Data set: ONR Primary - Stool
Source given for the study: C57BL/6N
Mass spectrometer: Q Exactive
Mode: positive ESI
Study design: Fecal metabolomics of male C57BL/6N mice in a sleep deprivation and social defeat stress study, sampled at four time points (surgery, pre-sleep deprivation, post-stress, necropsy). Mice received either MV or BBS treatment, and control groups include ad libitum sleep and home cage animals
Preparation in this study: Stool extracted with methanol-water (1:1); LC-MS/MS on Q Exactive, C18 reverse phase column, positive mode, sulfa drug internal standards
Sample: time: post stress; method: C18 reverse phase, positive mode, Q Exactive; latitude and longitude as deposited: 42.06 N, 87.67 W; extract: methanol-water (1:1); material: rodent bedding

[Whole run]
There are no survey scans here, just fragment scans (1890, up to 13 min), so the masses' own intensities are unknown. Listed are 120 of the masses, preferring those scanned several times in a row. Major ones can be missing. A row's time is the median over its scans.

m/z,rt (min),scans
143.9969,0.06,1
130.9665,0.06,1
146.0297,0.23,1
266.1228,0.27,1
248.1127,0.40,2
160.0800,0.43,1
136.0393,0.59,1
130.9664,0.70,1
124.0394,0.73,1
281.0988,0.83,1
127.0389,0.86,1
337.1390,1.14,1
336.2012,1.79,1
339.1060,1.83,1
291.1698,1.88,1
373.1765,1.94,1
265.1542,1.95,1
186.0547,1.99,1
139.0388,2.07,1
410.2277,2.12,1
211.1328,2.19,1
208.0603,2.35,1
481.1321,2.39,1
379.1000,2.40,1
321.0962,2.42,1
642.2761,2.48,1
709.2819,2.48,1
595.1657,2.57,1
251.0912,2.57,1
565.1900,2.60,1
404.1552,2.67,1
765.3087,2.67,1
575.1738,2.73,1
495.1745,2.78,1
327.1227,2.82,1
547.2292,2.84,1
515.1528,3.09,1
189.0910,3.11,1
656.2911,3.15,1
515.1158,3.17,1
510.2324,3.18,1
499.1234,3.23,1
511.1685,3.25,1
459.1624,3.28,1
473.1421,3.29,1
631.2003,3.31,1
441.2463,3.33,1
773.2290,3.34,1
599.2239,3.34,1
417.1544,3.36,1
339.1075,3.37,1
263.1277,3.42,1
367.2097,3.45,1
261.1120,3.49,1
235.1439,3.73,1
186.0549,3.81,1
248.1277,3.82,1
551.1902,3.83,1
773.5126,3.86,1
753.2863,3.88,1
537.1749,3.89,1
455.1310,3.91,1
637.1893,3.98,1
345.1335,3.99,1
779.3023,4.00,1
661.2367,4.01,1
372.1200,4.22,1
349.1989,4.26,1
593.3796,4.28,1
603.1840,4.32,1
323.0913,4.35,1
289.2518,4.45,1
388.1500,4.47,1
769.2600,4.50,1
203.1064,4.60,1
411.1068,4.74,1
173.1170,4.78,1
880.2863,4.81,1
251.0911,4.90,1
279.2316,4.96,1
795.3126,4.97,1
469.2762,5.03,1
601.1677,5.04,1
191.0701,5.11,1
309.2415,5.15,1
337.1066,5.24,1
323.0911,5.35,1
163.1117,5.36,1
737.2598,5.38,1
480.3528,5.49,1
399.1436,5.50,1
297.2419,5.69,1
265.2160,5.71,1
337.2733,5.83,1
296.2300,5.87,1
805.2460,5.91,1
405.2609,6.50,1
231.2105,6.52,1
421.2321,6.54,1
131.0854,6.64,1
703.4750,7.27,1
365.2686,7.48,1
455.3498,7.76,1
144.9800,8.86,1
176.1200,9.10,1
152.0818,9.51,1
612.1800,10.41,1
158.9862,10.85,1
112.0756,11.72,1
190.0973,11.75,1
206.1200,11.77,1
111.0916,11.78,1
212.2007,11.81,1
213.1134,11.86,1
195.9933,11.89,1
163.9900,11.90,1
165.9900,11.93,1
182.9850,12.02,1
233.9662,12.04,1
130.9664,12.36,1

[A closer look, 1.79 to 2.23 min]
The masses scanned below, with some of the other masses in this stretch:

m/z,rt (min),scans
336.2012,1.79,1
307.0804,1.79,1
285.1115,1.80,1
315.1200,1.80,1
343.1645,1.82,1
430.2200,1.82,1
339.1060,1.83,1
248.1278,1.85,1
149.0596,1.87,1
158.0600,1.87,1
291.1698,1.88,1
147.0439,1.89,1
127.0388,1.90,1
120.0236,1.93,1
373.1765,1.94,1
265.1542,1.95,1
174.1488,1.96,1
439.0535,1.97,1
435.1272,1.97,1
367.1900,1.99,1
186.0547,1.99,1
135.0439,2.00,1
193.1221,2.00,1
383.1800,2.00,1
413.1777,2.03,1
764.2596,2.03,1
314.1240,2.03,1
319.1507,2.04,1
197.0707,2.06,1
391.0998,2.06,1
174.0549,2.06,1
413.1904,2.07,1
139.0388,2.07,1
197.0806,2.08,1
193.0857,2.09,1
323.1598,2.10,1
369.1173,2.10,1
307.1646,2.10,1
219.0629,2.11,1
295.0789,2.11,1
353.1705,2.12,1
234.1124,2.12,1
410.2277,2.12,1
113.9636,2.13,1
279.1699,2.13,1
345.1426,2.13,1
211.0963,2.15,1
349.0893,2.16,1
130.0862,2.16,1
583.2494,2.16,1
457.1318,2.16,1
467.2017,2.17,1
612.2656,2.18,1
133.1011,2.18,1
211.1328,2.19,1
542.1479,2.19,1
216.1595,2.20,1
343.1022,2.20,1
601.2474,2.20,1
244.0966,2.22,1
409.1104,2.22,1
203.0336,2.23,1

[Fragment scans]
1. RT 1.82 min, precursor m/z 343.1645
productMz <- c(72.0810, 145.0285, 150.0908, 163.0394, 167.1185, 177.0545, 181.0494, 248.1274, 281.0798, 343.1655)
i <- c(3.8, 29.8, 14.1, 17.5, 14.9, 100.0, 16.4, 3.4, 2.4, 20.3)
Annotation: Likely formula C19H22N2O4 ([M+H]+, ion C19H23N2O4+).
Assigned peaks:
  343.1655 = precursor
  181.0494 = C9H9O4+
  177.0545 = C10H9O3+
  167.1185 = C9H15N2O+
  163.0394 = C9H7O3+
  150.0908 = C9H12NO+
  145.0285 = C9H5O2+

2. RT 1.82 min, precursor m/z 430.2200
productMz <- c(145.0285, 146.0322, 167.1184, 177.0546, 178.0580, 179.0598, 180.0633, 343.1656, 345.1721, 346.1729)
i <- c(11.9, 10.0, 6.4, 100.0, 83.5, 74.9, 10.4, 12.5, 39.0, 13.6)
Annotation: Small ions: 167.1184 C9H15N2O+.

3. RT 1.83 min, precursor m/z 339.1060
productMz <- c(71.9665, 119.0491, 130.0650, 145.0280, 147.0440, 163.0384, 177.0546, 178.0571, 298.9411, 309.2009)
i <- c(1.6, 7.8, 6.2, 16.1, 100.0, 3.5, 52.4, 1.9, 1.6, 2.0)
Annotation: Composition C16H19O8+; not identified further.
Assigned peaks:
  177.0546 = C10H9O3+
  147.0440 = C9H7O2+
  145.0280 = C9H5O2+
  119.0491 = C8H7O+

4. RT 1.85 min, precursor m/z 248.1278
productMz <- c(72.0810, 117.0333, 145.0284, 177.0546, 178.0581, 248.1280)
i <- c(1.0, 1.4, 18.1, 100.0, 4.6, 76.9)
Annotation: Composition C14H18NO3+; not identified further.
Assigned peaks:
  248.1280 = precursor
  177.0546 = C10H9O3+ (C4H9N lost)
  145.0284 = C9H5O2+

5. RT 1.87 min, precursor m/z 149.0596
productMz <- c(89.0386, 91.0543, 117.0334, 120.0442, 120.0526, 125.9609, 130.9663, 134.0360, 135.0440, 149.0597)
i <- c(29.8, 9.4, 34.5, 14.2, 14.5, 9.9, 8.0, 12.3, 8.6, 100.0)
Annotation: Composition C9H9O2+; not identified further.
Assigned peaks:
  149.0597 = precursor
  135.0440 = C8H7O2+ (CH2 lost)
  134.0360 = C8H6O2+•
  117.0334 = C8H5O+ (CH4O lost)
  91.0543 = C7H7+ (C2H2O2 lost)
  89.0386 = C7H5+ (C2H4O2 lost)

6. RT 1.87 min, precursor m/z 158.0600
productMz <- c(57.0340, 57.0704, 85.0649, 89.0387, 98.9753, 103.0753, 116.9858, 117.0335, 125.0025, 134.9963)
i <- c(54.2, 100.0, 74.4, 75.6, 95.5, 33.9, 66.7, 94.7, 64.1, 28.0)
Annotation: Ion formula probably C10H8NO+. May be an in-source fragment. Much of the strong signal is not assigned to this ion.

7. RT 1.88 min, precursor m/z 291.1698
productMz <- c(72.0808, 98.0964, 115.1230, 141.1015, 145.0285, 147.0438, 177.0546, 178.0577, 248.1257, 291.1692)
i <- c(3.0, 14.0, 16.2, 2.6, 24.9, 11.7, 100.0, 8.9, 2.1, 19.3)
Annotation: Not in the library, but it fragments like Feruloylputrescine (COc1cc(C=CC(=O)NCCCCN)ccc1O) offset by +26.0157 = +C2H2. Formula C16H22N2O3, [M+H]+. Likely change: C2H2 more (two carbons and a double bond). The formula is firmer than the structure.
Assigned peaks:
  291.1692 = precursor
  177.0546 = C10H9O3+
  147.0438 = C9H7O2+
  145.0285 = C9H5O2+
  141.1015 = C7H13N2O+
  115.1230 = C6H15N2+
  98.0964 = C6H12N+
  72.0808 = C4H10N+

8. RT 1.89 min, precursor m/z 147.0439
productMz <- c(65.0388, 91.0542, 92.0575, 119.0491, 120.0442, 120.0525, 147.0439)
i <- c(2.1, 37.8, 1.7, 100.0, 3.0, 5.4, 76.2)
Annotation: Composition C9H7O2+; not identified further.
Assigned peaks:
  147.0439 = precursor
  119.0491 = C8H7O+ (CO lost)
  91.0542 = C7H7+ (C2O2 lost)

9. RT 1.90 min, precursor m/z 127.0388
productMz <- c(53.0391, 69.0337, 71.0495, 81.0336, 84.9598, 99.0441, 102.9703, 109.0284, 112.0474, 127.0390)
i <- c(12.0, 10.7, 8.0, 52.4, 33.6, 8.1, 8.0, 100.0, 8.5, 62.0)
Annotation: Composition C6H7O3+; not identified further.
Assigned peaks:
  127.0390 = precursor
  109.0284 = C6H5O2+ (H2O lost)
  99.0441 = C5H7O2+ (CO lost)
  81.0336 = C5H5O+ (CH2O2 lost)
  71.0495 = C4H7O+ (C2O2 lost)
  69.0337 = C4H5O+ (C2H2O2 lost)
  53.0391 = C4H5+ (C2H2O3 lost)

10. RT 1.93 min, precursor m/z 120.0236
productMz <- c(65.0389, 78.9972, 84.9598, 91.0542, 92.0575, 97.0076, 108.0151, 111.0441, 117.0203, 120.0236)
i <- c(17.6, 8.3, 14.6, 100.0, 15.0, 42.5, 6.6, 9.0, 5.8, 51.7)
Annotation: No annotation.

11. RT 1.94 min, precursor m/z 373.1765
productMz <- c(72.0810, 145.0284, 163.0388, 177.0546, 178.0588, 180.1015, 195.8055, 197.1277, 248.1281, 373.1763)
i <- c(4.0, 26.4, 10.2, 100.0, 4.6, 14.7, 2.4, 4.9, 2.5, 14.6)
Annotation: Composition C20H25N2O5+; not identified further.
Assigned peaks:
  373.1763 = precursor
  197.1277 = C10H17N2O2+
  180.1015 = C10H14NO2+
  177.0546 = C10H9O3+
  163.0388 = C9H7O3+
  145.0284 = C9H5O2+
  72.0810 = C4H10N+
Possible structures (probability):
  0.27 COC(=O)C(Cc1ccccc1)NC(=O)C=Cc1ccc(O)c(OC)c1 as [M+NH4]+
  0.08 COc1cc(C=CC(=O)NCC(CC(=O)O)c2ccccc2)ccc1O as [M+NH4]+
  0.06 COc1cc(C=CC(=O)OCC(=O)N(C)C2(C#N)CCCCC2)ccc1O as [M+H]+
  0.05 COc1cc(C=CC(=O)NCCCCn2c(C=O)ccc2CO)ccc1O as [M+H]+
  0.54 none of these

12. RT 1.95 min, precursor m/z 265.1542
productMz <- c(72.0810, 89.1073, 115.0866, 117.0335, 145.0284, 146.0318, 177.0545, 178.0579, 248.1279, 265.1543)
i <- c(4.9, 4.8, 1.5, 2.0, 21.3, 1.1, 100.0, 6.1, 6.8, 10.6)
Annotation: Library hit: Feruloylputrescine; C14H20N2O3; [M+H]+; NCCCCNC(=O)C=Cc1ccc(O)c(OC)c1.
Assigned peaks:
  265.1543 = precursor
  248.1279 = C14H18NO3+ (NH3 lost)
  177.0545 = C10H9O3+ feruloyl acylium
  145.0284 = C9H5O2+
  117.0335 = C8H5O+
  115.0866 = C5H11N2O+ from *C(=O)NCCCCN
  89.1073 = C4H13N2+ from *NCCCCN
  72.0810 = C4H10N+ from *CCCCN

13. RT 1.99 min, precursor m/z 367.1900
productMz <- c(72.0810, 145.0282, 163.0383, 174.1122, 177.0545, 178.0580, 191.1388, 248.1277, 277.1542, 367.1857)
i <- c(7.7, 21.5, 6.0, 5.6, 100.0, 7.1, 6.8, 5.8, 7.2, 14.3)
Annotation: Small ions: 174.1122 C8H16NO3+, 72.0810 C4H10N+. Candidate ion formulas, none certain: C15H31N2O6S+, score 0.44.

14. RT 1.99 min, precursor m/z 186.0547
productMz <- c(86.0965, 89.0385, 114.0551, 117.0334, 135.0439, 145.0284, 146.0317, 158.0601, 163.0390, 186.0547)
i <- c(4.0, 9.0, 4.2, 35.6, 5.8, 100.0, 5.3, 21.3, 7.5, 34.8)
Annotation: Composition C11H8NO2+; not identified further.
Assigned peaks:
  186.0547 = precursor
  158.0601 = C10H8NO+ (CO lost)
  145.0284 = C9H5O2+ (C2H3N lost)
  117.0334 = C8H5O+ (C3H3NO lost)
  89.0385 = C7H5+ (C4H3NO2 lost)

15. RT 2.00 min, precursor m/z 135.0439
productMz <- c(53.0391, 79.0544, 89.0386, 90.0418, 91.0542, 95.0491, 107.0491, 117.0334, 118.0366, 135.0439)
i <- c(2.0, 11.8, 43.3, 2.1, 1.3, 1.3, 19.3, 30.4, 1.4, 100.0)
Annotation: Composition C8H7O2+; not identified further.
Assigned peaks:
  135.0439 = precursor
  117.0334 = C8H5O+ (H2O lost)
  107.0491 = C7H7O+ (CO lost)
  89.0386 = C7H5+ (CH2O2 lost)
  79.0544 = C6H7+ (C2O2 lost)
  53.0391 = C4H5+ (C4H2O2 lost)

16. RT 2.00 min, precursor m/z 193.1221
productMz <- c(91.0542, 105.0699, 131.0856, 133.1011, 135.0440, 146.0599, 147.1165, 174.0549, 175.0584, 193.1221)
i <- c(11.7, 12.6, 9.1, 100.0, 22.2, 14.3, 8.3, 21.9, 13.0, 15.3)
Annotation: Composition C12H17O2+; not identified further.
Assigned peaks:
  193.1221 = precursor
  147.1165 = C11H15+ (CH2O2 lost)
  135.0440 = C8H7O2+ (C4H10 lost)
  133.1011 = C10H13+ (C2H4O2 lost)
  131.0856 = C10H11+ (C2H6O2 lost)
  105.0699 = C8H9+ (C4H8O2 lost)
  91.0542 = C7H7+
Possible structures for C12H16O2 [M+H]+ (probability):
  0.21 CC(=O)OC1CC2CC1C1CC=CC21
  0.06 C=C(C)C1C=CC2(C)OC(=O)CC2C1
  0.73 none of these

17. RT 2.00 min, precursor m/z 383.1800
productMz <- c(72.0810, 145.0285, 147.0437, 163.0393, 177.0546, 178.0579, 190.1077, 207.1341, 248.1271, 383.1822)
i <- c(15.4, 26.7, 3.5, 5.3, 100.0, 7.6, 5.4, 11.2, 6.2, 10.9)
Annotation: Small ions: 72.0810 C4H10N+. Candidate ion formulas, none certain: C18H27N2O7+, score 0.20.

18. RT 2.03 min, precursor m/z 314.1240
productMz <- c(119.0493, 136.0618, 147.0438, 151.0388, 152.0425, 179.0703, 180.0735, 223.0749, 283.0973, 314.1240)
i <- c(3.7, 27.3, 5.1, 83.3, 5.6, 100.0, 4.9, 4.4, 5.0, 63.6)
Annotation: Small ions: 136.0618 C5H6N5+. Candidate ion formulas, none certain: C14H20NO7+, score 0.23.

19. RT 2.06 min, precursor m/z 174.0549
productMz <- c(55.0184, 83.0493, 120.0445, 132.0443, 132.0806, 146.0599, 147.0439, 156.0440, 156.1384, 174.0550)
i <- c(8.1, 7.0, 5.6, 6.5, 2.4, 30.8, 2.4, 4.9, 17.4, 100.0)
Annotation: Composition C10H8NO2+; not identified further.
Assigned peaks:
  174.0550 = precursor
  156.0440 = C10H6NO+ (H2O lost)
  147.0439 = C9H7O2+ (HCN lost)
  146.0599 = C9H8NO+ (CO lost)
  132.0443 = C8H6NO+ (C2H2O lost)
  120.0445 = C7H6NO+ (C3H2O lost)
  55.0184 = C3H3O+
Possible structures for C10H9NO3 [M+H-H2O]+ (probability):
  0.11 2-(prop-2-enoylamino)benzoic acid, C=CC(=O)Nc1ccccc1C(=O)O
  0.89 none of these

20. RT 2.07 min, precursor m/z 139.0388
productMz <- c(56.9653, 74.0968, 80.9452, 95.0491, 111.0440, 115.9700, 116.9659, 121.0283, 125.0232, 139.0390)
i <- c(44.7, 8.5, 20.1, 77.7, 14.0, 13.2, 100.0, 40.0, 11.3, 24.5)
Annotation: Likely formula C7H6O3 ([M+H]+, ion C7H7O3+).

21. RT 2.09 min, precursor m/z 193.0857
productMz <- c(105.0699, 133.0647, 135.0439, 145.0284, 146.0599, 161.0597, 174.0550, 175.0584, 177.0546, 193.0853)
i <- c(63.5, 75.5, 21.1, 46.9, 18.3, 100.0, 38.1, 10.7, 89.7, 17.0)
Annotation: Composition C11H13O3+; not identified further.
Assigned peaks:
  193.0853 = precursor
  177.0546 = C10H9O3+ (CH4 lost)
  161.0597 = C10H9O2+ (CH4O lost)
  145.0284 = C9H5O2+
  135.0439 = C8H7O2+ (C3H6O lost)
  133.0647 = C9H9O+ (C2H4O2 lost)
  105.0699 = C8H9+ (C3H4O3 lost)

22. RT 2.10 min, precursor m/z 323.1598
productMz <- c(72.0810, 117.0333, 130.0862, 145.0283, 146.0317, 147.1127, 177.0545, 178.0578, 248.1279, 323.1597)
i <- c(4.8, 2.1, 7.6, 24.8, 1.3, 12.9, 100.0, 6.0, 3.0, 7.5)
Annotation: Level 3: related to the [M+H]+ ion of Feruloylputrescine, COc1cc(C=CC(=O)NCCCCN)ccc1O, with +C2H2O2 (+58.0055 Da). Ion C16H23N2O5+, neutral C16H22N2O5. The formula is firmer than the structure.
Assigned peaks:
  323.1597 = precursor
  248.1279 = C14H18NO3+ (C2H5NO2 lost)
  177.0545 = C10H9O3+
  147.1127 = C6H15N2O2+
  145.0283 = C9H5O2+
  130.0862 = C6H12NO2+
  117.0333 = C8H5O+
  72.0810 = C4H10N+

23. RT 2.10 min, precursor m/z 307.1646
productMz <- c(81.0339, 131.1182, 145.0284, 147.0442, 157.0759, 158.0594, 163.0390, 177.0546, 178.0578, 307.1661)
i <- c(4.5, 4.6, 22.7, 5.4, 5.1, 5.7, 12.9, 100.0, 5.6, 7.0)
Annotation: [M+H]+ of C16H22N2O4: COc1cc(C=CC(=O)NCCCCNC(C)=O)ccc1O, or an isomer much like it. Class: Cinnamic acids and derivatives.
Assigned peaks:
  307.1661 = precursor
  177.0546 = C10H9O3+
  163.0390 = C9H7O3+
  158.0594 = C10H8NO+
  157.0759 = C10H9N2+
  147.0442 = C9H7O2+
  145.0284 = C9H5O2+
  131.1182 = C6H15N2O+
  81.0339 = C5H5O+
Possible structures for C16H22N2O4 [M+H]+ (probability):
  0.42 COc1cc(C=CC(=O)NCCCCNC(C)=O)ccc1O
  0.58 none of these

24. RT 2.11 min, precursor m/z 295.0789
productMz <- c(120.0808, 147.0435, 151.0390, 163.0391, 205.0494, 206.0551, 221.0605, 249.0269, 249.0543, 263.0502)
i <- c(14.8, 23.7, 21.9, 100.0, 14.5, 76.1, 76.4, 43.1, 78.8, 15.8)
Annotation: Small ions: 120.0808 C8H10N+.

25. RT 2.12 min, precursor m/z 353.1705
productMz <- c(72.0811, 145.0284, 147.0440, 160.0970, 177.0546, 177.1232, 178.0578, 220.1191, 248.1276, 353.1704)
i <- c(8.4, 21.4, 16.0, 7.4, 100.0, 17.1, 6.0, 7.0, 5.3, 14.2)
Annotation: Ion formula probably C17H25N2O6+.
Assigned peaks:
  353.1704 = precursor
  248.1276 = C14H18NO3+
  177.1232 = C7H17N2O3+
  177.0546 = C10H9O3+
  160.0970 = C7H14NO3+
  147.0440 = C9H7O2+
  145.0284 = C9H5O2+
  72.0811 = C4H10N+

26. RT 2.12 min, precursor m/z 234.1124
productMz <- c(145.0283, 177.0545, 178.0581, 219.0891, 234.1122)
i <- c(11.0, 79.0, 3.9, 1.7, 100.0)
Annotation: Composition C13H16NO3+; not identified further.
Assigned peaks:
  234.1122 = precursor
  177.0545 = C10H9O3+ (C3H7N lost)
  145.0283 = C9H5O2+ (C4H11NO lost)

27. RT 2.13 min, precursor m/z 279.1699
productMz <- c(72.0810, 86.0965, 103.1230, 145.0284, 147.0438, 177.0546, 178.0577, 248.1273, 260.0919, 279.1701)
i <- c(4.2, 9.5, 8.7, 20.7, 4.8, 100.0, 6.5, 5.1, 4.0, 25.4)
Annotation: Tentatively Feruloylcadaverine, COc1cc(C=CC(=O)NCCCCCN)ccc1O (C15H22N2O3, [M+H]+).
Assigned peaks:
  279.1701 = precursor
  248.1273 = C14H18NO3+ (CH5N lost)
  177.0546 = C10H9O3+
  147.0438 = C9H7O2+
  145.0284 = C9H5O2+
  103.1230 = C5H15N2+
  86.0965 = C5H12N+
  72.0810 = C4H10N+
Possible structures for C15H22N2O3 [M+H]+ (probability):
  0.66 Feruloylcadaverine, COc1cc(C=CC(=O)NCCCCCN)ccc1O
  0.34 none of these

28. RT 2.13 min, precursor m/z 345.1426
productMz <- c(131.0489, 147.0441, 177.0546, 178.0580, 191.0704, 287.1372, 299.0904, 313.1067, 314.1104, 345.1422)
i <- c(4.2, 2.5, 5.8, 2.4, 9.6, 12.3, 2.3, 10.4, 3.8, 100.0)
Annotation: Comes out with scan 22, and together they fit one molecule, C16H22N2O5, as [M+H]+ there and [M+Na]+ here. So this ion is probably C16H22N2NaO5+.
Assigned peaks:
  345.1422 = precursor
  287.1372 = C14H20N2NaO3+ (C2H2O2 lost)
  191.0704 = C11H11O3+
  177.0546 = C10H9O3+
  147.0441 = C9H7O2+
  131.0489 = C9H7O+

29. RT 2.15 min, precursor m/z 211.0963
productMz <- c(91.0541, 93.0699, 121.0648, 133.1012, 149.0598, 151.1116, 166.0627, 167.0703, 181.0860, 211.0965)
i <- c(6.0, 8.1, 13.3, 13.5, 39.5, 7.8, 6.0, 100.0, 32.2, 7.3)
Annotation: Composition C11H15O4+; not identified further. A better scan would help confirm this.
Assigned peaks:
  211.0965 = precursor
  181.0860 = C10H13O3+ (CH2O lost)
  167.0703 = C9H11O3+ (C2H4O lost)
  149.0598 = C9H9O2+ (C2H6O2 lost)
  133.1012 = C10H13+ (CH2O4 lost)
  121.0648 = C8H9O+ (C3H6O3 lost)
  93.0699 = C7H9+
  91.0541 = C7H7+

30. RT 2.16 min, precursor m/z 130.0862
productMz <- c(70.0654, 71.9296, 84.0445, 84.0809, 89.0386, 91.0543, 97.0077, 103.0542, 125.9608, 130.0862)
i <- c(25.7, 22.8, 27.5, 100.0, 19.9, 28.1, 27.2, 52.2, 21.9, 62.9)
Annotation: Composition C6H12NO2+; not identified further. May be an in-source fragment.

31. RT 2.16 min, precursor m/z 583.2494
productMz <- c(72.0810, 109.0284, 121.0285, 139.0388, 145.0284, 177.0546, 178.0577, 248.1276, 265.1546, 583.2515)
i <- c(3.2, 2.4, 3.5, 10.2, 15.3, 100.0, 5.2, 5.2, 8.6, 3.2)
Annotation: Candidate ion formulas, none certain: C27H39N2O12+, score 0.58. Assuming C27H39N2O12+: assigned ions: 265.1546 C14H21N2O3+, 248.1276 C14H18NO3+, 177.0546 C10H9O3+, 145.0284 C9H5O2+, 139.0388 C7H7O3+.

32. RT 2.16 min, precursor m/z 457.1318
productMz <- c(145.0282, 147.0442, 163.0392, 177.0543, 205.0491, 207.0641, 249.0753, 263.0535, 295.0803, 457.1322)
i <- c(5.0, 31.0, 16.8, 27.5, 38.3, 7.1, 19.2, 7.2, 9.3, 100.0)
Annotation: Losses from the precursor: C6H10O5 to 295.0803.

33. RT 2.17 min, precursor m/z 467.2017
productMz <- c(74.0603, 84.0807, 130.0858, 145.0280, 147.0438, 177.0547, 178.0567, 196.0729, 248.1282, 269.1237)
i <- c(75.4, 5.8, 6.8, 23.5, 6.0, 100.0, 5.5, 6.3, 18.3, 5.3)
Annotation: Small ions: 84.0807 C5H10N+, 74.0603 C3H8NO+. Candidate ion formulas, none certain: C22H31N2O9+, score 0.48.

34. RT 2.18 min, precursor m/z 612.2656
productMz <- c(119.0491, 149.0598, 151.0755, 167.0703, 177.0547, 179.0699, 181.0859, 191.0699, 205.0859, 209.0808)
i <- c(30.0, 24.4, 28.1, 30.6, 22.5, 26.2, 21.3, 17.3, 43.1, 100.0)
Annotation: Likely formula C29H38O13 ([M+NH4]+, ion C29H42NO13+).
Assigned peaks:
  209.0808 = C11H13O4+
  205.0859 = C12H13O3+
  191.0699 = C11H11O3+
  181.0859 = C10H13O3+
  179.0699 = C10H11O3+
  177.0547 = C10H9O3+
  167.0703 = C9H11O3+
  151.0755 = C9H11O2+
  149.0598 = C9H9O2+
  119.0491 = C8H7O+

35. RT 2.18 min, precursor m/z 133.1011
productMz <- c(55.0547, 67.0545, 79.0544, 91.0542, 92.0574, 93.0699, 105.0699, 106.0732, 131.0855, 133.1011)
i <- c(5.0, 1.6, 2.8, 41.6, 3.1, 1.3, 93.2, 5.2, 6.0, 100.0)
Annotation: Composition C10H13+; not identified further. May be an in-source fragment.
Assigned peaks:
  133.1011 = precursor
  105.0699 = C8H9+ (C2H4 lost)
  91.0542 = C7H7+ (C3H6 lost)
  55.0547 = C4H7+ (C6H6 lost)

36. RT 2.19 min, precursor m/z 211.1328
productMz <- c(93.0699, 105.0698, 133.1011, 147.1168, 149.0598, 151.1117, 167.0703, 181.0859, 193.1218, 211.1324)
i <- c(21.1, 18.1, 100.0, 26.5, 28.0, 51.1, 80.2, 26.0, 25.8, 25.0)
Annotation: Level 3: C12H18O3 | [M+H]+ | Jasmonic acid or isomer | CCC=CCC1C(=O)CCC1CC(=O)O.
Assigned peaks:
  211.1324 = precursor
  193.1218 = C12H17O2+ (H2O lost)
  151.1117 = C10H15O+ (C2H4O2 lost)
  147.1168 = C11H15+ (CH2O2 + H2O lost)
  133.1011 = C10H13+ (C2H6O3 lost)
  105.0698 = C8H9+
  93.0699 = C7H9+

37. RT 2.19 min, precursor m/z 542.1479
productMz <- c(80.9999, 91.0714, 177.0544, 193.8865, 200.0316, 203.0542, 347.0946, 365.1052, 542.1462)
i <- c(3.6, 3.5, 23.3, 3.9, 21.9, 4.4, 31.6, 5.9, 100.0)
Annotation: Ion formula probably C21H29NNaO14+.
Assigned peaks:
  542.1462 = precursor
  365.1052 = C12H22NaO11+
  347.0946 = C12H20NaO10+
  203.0542 = C8H11O6+
  200.0316 = C9H7NNaO3+
  177.0544 = C10H9O3+

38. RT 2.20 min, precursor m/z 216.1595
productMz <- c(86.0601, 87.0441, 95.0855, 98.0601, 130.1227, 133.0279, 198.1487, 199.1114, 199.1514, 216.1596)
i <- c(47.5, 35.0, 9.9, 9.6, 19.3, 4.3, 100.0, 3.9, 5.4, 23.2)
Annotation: Likely formula C11H21NO3 ([M+H]+, ion C11H22NO3+).
Assigned peaks:
  216.1596 = precursor
  198.1487 = C11H20NO2+ (H2O lost)
  130.1227 = C7H16NO+ (C4H6O2 lost)
  98.0601 = C5H8NO+
  95.0855 = C7H11+
  87.0441 = C4H7O2+
  86.0601 = C4H8NO+

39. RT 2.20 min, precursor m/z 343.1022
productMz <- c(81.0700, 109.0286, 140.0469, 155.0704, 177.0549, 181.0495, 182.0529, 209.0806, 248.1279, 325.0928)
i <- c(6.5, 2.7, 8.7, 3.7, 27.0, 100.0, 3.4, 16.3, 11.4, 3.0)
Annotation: Tentatively COc1cc(C(=O)OCC2OC(O)C(O)C(O)C2O)cc(OC)c1O or a related isomer (C15H20O10, [M+H-H2O]+).
Assigned peaks:
  209.0806 = C11H13O4+
  181.0495 = C9H9O4+
  177.0549 = C10H9O3+
  81.0700 = C6H9+

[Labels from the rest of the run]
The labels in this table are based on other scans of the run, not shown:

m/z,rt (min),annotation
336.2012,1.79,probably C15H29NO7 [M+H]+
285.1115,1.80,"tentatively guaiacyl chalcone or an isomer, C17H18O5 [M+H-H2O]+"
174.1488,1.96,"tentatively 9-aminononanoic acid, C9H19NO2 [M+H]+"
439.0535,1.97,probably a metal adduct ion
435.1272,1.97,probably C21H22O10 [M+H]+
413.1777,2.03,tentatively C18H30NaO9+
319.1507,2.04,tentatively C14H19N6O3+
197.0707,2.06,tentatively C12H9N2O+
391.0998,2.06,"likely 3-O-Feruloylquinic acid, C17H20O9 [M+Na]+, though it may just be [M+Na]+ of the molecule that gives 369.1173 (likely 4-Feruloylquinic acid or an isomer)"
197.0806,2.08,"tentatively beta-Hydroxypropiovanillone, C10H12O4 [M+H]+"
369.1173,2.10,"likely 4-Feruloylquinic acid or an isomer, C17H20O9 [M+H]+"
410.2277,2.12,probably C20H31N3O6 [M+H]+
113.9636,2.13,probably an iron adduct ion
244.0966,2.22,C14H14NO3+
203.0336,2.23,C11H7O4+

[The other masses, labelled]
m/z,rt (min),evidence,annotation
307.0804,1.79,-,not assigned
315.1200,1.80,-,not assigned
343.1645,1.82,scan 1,probably C19H22N2O4 [M+H]+
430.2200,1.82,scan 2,not assigned
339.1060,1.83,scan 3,C16H19O8+
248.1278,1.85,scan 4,C14H18NO3+
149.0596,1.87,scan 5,C9H9O2+
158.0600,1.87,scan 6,tentatively C10H8NO+ (the spectrum may be mixed)
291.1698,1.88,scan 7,probably C16H22N2O3 [M+H]+
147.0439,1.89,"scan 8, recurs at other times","C9H7O2+ (perhaps background, or a peak's tail)"
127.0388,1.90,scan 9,C6H7O3+
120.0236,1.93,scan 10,not assigned
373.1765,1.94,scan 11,C20H25N2O5+
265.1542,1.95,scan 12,"putatively Feruloylputrescine, C14H20N2O3 [M+H]+"
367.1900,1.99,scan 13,not assigned
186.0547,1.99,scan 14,C11H8NO2+
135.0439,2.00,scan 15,C8H7O2+
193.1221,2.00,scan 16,C12H17O2+
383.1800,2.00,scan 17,not assigned
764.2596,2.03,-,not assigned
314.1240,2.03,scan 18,not assigned
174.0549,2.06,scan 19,C10H8NO2+
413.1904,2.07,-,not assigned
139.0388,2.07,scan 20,probably C7H6O3 [M+H]+
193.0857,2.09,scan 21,C11H13O3+
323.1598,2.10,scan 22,probably C16H22N2O5 [M+H]+
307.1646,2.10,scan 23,"COc1cc(C=CC(=O)NCCCCNC(C)=O)ccc1O or an isomer, C16H22N2O4 [M+H]+"
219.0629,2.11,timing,probably [M+Na]+ of the molecule that gives 197.0806 (tentatively beta-Hydroxypropiovanillone)
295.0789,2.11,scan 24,not assigned
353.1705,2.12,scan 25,tentatively C17H25N2O6+
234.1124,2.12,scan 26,C13H16NO3+
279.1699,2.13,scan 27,"tentatively Feruloylcadaverine, C15H22N2O3 [M+H]+"
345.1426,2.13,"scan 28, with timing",probably [M+Na]+ of the molecule that gives 323.1598 (C16H22N2O5)
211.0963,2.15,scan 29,probably C11H15O4+
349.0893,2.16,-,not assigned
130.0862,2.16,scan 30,probably C6H12NO2+
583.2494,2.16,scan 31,not assigned
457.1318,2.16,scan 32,not assigned
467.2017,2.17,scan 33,not assigned
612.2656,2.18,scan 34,probably C29H38O13 [M+NH4]+
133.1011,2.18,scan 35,C10H13+
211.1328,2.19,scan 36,"tentatively Jasmonic acid or an isomer, C12H18O3 [M+H]+"
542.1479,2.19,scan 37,tentatively C21H29NNaO14+
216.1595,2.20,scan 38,probably C11H21NO3 [M+H]+
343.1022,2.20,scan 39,"tentatively COc1cc(C(=O)OCC2OC(O)C(O)C(O)C2O)cc(OC)c1O or an isomer, C15H20O10 [M+H-H2O]+"
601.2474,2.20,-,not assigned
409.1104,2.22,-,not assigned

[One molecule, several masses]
- At 2.08 min, 2 masses probably come from one molecule, tentatively beta-Hydroxypropiovanillone (C10H12O4): 197.0806 [M+H]+ and 219.0629 [M+Na]+.
- At 2.10 min, 2 masses probably come from one molecule, C16H22N2O5: 323.1598 [M+H]+ and 345.1426 [M+Na]+.